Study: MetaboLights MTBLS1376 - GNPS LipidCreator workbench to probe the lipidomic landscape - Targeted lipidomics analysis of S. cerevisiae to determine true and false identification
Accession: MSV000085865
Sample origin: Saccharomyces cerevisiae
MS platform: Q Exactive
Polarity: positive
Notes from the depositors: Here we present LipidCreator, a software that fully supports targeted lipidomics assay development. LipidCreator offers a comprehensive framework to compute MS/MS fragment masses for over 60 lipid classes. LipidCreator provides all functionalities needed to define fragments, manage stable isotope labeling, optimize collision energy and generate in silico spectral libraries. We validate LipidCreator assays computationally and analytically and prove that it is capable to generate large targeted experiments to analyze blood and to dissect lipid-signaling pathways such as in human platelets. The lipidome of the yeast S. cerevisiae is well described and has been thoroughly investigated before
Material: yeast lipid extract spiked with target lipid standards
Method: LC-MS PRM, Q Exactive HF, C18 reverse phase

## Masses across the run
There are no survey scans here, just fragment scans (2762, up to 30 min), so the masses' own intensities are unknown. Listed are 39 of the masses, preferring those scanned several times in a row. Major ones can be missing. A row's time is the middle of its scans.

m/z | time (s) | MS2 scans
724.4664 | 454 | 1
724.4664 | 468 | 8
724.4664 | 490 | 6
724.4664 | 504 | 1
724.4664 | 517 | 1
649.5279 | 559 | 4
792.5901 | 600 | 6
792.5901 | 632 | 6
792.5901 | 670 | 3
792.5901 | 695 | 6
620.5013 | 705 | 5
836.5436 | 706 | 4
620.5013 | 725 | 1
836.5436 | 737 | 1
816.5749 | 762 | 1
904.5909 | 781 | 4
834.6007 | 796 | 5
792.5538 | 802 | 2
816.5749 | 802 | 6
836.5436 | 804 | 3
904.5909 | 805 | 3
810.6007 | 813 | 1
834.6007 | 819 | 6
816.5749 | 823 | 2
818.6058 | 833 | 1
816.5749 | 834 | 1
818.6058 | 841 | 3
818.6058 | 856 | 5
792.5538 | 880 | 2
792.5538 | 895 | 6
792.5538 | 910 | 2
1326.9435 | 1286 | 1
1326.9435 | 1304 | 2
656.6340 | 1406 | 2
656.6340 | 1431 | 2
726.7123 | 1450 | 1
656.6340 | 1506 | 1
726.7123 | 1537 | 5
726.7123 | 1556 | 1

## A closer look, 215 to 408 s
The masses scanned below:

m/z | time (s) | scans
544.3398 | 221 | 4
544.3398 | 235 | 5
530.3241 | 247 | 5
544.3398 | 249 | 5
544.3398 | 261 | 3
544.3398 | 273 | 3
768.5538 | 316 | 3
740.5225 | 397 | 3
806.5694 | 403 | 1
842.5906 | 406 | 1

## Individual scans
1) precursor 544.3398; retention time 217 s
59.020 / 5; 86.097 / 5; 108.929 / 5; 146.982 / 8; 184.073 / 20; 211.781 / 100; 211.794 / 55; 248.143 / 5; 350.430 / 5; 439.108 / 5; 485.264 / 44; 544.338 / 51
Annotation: Best ion formula, uncertain: C28H51NO7P+. This scan alone may not settle the call. Some main peaks are unassigned, so the spectrum may be mixed.

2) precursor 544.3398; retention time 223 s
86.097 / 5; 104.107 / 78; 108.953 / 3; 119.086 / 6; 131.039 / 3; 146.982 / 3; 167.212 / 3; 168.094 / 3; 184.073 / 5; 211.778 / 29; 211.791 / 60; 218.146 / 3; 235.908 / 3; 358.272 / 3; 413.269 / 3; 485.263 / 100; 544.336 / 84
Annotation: Fragments with one fitting formula: 119.086 C9H11+, 104.107 C5H14NO+. No confident formula. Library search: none.

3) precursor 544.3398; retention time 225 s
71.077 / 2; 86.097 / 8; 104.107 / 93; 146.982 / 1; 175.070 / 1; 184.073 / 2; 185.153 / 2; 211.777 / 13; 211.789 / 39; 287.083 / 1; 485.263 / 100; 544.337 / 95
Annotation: Fragments with one fitting formula: 104.107 C5H14NO+, 86.097 C5H12N+. No confident formula. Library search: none.

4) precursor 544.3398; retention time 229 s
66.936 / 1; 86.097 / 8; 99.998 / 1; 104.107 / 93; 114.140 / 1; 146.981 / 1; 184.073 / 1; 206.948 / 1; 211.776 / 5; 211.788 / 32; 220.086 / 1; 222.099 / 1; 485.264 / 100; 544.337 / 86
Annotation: Best ion formula, uncertain: C28H51NO7P+.

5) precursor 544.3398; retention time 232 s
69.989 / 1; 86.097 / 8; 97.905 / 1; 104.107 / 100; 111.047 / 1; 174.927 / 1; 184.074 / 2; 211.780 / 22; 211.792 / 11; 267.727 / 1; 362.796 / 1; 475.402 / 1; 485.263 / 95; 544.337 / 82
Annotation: Fragments with one fitting formula: 104.107 C5H14NO+, 86.097 C5H12N+. No confident formula. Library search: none.

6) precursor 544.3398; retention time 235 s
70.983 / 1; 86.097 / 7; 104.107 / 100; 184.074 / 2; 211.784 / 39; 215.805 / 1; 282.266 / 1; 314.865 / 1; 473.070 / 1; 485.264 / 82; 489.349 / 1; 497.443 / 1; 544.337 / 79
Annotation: Probably LPC 20:4, C28H50NO7P, as [M+H]+.

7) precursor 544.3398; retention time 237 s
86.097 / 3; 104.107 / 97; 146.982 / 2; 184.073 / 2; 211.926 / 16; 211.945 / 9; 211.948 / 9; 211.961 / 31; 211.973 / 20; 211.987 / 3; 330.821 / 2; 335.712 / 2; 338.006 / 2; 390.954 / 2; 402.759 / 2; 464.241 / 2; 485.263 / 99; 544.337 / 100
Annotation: Ion C26H52NNaO7P+, likely [M+Na]+ of C26H52NO7P; structure open. Likely class: Glycerophospholipids.
Peak assignments:
- 544.337 precursor
- 485.263 C23H43NaO7P+
- 104.107 C5H14NO+

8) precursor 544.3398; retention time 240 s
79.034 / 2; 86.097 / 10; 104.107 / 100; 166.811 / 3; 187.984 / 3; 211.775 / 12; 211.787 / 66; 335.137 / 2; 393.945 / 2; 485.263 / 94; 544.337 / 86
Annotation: Fragments with one fitting formula: 104.107 C5H14NO+, 86.097 C5H12N+. No confident formula. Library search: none.

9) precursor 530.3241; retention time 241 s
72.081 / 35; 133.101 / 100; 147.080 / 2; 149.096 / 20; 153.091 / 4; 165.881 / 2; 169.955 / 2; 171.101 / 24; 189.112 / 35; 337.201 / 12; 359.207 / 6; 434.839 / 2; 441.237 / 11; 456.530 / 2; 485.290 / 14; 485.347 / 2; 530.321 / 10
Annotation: Fragments with one fitting formula: 171.101 C9H15O3+, 149.096 C10H13O+, 133.101 C10H13+. No confident formula. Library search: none.

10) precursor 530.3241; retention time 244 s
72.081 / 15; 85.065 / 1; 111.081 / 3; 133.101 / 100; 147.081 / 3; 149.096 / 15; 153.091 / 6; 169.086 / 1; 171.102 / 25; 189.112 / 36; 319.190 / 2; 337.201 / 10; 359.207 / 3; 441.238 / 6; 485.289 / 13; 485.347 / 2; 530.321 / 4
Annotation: Tentative formulas, best first: C27H49NO7P+, score 0.80. The first would be C27H48NO7P as [M+H]+. If C27H49NO7P+: assigned product ions: 189.112 C9H17O4+, 171.102 C9H15O3+, 153.091 C9H13O2+, 149.096 C10H13O+, 133.101 C10H13+, 72.081 C4H10N+. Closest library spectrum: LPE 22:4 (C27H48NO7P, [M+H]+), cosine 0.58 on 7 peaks; too weak to name it.

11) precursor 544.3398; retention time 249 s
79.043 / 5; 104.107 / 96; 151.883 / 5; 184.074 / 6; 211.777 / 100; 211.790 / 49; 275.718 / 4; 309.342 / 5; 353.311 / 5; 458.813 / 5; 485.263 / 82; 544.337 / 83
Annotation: Best ion formula, uncertain: C28H51NO7P+.

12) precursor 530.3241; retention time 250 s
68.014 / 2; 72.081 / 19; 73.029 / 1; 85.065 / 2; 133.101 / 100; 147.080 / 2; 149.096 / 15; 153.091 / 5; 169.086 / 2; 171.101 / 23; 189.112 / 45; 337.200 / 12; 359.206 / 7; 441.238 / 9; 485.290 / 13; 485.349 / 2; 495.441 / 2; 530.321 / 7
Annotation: Tentative formulas, best first: C27H49NO7P+, score 0.69. The first would be C27H48NO7P as [M+H]+. If C27H49NO7P+: assigned product ions: 189.112 C9H17O4+, 171.101 C9H15O3+, 153.091 C9H13O2+, 149.096 C10H13O+, 133.101 C10H13+, 72.081 C4H10N+. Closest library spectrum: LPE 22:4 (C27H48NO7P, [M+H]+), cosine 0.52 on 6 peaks; too weak to name it.

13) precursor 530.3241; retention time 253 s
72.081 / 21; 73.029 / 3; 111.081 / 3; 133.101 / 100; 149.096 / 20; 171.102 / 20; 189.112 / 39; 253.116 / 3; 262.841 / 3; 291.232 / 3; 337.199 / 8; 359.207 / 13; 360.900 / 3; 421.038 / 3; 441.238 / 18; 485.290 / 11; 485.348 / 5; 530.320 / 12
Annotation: Tentative formulas, best first: C27H49NO7P+, score 0.59. The first would be C27H48NO7P as [M+H]+. If C27H49NO7P+: fragment formulas: 189.112 C9H17O4+, 171.102 C9H15O3+, 149.096 C10H13O+, 133.101 C10H13+, 72.081 C4H10N+. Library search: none.

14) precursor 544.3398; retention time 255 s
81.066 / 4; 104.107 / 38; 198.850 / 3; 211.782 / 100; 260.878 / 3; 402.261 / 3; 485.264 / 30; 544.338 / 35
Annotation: Best ion formula, uncertain: C28H51NO7P+. This scan alone may not settle the call.

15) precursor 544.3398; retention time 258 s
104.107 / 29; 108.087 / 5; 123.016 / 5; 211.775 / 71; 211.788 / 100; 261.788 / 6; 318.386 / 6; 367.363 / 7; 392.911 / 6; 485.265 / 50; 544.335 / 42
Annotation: Best ion formula, uncertain: C28H51NO7P+. Some main peaks are unassigned, so the spectrum may be mixed.

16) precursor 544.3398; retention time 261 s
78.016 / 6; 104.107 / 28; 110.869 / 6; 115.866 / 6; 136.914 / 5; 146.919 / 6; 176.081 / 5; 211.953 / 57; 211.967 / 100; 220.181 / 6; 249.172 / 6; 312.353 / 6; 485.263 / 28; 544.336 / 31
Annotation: Best ion formula, uncertain: C28H51NO7P+. This scan alone may not settle the call. Some main peaks are unassigned, so the spectrum may be mixed.

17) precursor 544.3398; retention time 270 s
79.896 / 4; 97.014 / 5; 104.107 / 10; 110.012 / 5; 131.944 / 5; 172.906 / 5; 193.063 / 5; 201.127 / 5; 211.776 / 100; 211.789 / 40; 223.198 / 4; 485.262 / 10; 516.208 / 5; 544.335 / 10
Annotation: Best ion formula, uncertain: C28H51NO7P+. This scan alone may not settle the call. Some main peaks are unassigned, so the spectrum may be mixed.

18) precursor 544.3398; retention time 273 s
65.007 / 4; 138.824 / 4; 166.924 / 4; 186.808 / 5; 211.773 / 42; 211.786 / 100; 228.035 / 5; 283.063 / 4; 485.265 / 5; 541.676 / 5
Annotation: Best ion formula, uncertain: C28H51NO7P+. This scan alone may not settle the call. Some main peaks are unassigned, so the spectrum may be mixed.

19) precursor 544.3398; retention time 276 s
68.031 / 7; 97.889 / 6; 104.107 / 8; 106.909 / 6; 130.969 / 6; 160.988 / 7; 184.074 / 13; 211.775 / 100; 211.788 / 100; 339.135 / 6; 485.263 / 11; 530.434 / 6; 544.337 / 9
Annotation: Best ion formula, uncertain: C28H51NO7P+. This scan alone may not settle the call. Some main peaks are unassigned, so the spectrum may be mixed.

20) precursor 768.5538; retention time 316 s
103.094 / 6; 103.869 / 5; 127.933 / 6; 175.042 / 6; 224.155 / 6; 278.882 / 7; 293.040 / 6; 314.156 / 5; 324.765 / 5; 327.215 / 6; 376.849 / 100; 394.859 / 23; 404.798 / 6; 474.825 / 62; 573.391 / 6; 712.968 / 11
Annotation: Best ion formula, uncertain: C43H79NO8P+. This scan alone may not settle the call. Some main peaks are unassigned, so the spectrum may be mixed.

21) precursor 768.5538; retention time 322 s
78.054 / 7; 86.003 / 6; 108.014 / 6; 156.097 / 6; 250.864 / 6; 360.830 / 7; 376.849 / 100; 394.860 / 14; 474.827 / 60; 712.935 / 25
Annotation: Best ion formula, uncertain: C43H79NO8P+. This scan alone may not settle the call. Some main peaks are unassigned, so the spectrum may be mixed.

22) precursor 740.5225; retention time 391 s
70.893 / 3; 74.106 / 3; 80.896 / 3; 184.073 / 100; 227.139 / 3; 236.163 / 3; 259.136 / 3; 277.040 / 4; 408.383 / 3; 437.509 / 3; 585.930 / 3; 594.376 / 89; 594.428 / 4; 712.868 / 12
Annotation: Best ion formula, uncertain: C41H75NO8P+. Some main peaks are unassigned, so the spectrum may be mixed.

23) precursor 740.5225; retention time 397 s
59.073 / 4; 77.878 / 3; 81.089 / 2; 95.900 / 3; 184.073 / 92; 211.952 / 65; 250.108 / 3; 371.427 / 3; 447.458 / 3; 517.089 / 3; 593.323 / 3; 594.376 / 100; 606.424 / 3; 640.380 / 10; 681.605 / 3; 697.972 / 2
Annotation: The ion is C41H75NO8P+. Some main peaks are unassigned, so the spectrum may be mixed.

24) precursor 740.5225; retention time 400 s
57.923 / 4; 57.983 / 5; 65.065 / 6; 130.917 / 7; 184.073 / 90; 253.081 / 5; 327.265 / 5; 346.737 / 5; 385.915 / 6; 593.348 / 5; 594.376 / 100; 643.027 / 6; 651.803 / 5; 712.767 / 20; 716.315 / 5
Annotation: Best ion formula, uncertain: C41H75NO8P+. Some main peaks are unassigned, so the spectrum may be mixed.

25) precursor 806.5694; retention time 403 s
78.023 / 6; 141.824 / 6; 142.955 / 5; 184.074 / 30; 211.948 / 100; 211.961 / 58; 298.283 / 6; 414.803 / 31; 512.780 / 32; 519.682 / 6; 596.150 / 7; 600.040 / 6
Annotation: Best ion formula, uncertain: C46H81NO8P+. This scan alone may not settle the call. Some main peaks are unassigned, so the spectrum may be mixed.

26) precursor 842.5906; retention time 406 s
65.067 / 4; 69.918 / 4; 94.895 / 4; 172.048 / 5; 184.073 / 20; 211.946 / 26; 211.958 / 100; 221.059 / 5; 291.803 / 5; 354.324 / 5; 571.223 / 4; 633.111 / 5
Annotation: Tentatively the lipid PC 38:4;O2 (C46H84NO10P, [M+H]+).
Peak assignments:
- 221.059 C15H9O2+
- 184.073 C5H15NO4P+

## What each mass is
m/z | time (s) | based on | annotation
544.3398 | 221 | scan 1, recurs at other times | tentatively C28H51NO7P+ (the spectrum may be mixed) (perhaps background, or a peak's tail)
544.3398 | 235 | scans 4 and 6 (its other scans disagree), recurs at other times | likely LPC 20:4, C28H50NO7P [M+H]+ (perhaps background, or a peak's tail)
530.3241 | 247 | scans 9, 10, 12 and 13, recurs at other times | unknown (perhaps background, or a peak's tail)
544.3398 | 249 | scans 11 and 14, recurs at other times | tentatively C28H51NO7P+ (perhaps background, or a peak's tail)
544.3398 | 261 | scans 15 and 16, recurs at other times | tentatively C28H51NO7P+ (the spectrum may be mixed) (perhaps background, or a peak's tail)
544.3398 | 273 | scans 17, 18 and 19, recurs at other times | tentatively C28H51NO7P+ (the spectrum may be mixed) (perhaps background, or a peak's tail)
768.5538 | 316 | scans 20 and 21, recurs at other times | tentatively C43H79NO8P+ (the spectrum may be mixed) (perhaps background, or a peak's tail)
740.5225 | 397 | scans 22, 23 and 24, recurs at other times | tentatively C41H75NO8P+ (the spectrum may be mixed) (perhaps background, or a peak's tail)
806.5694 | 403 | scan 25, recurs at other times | tentatively C46H81NO8P+ (the spectrum may be mixed) (perhaps background, or a peak's tail)
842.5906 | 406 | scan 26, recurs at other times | tentatively PC 38:4;O2, C46H84NO10P [M+H]+ (perhaps background, or a peak's tail)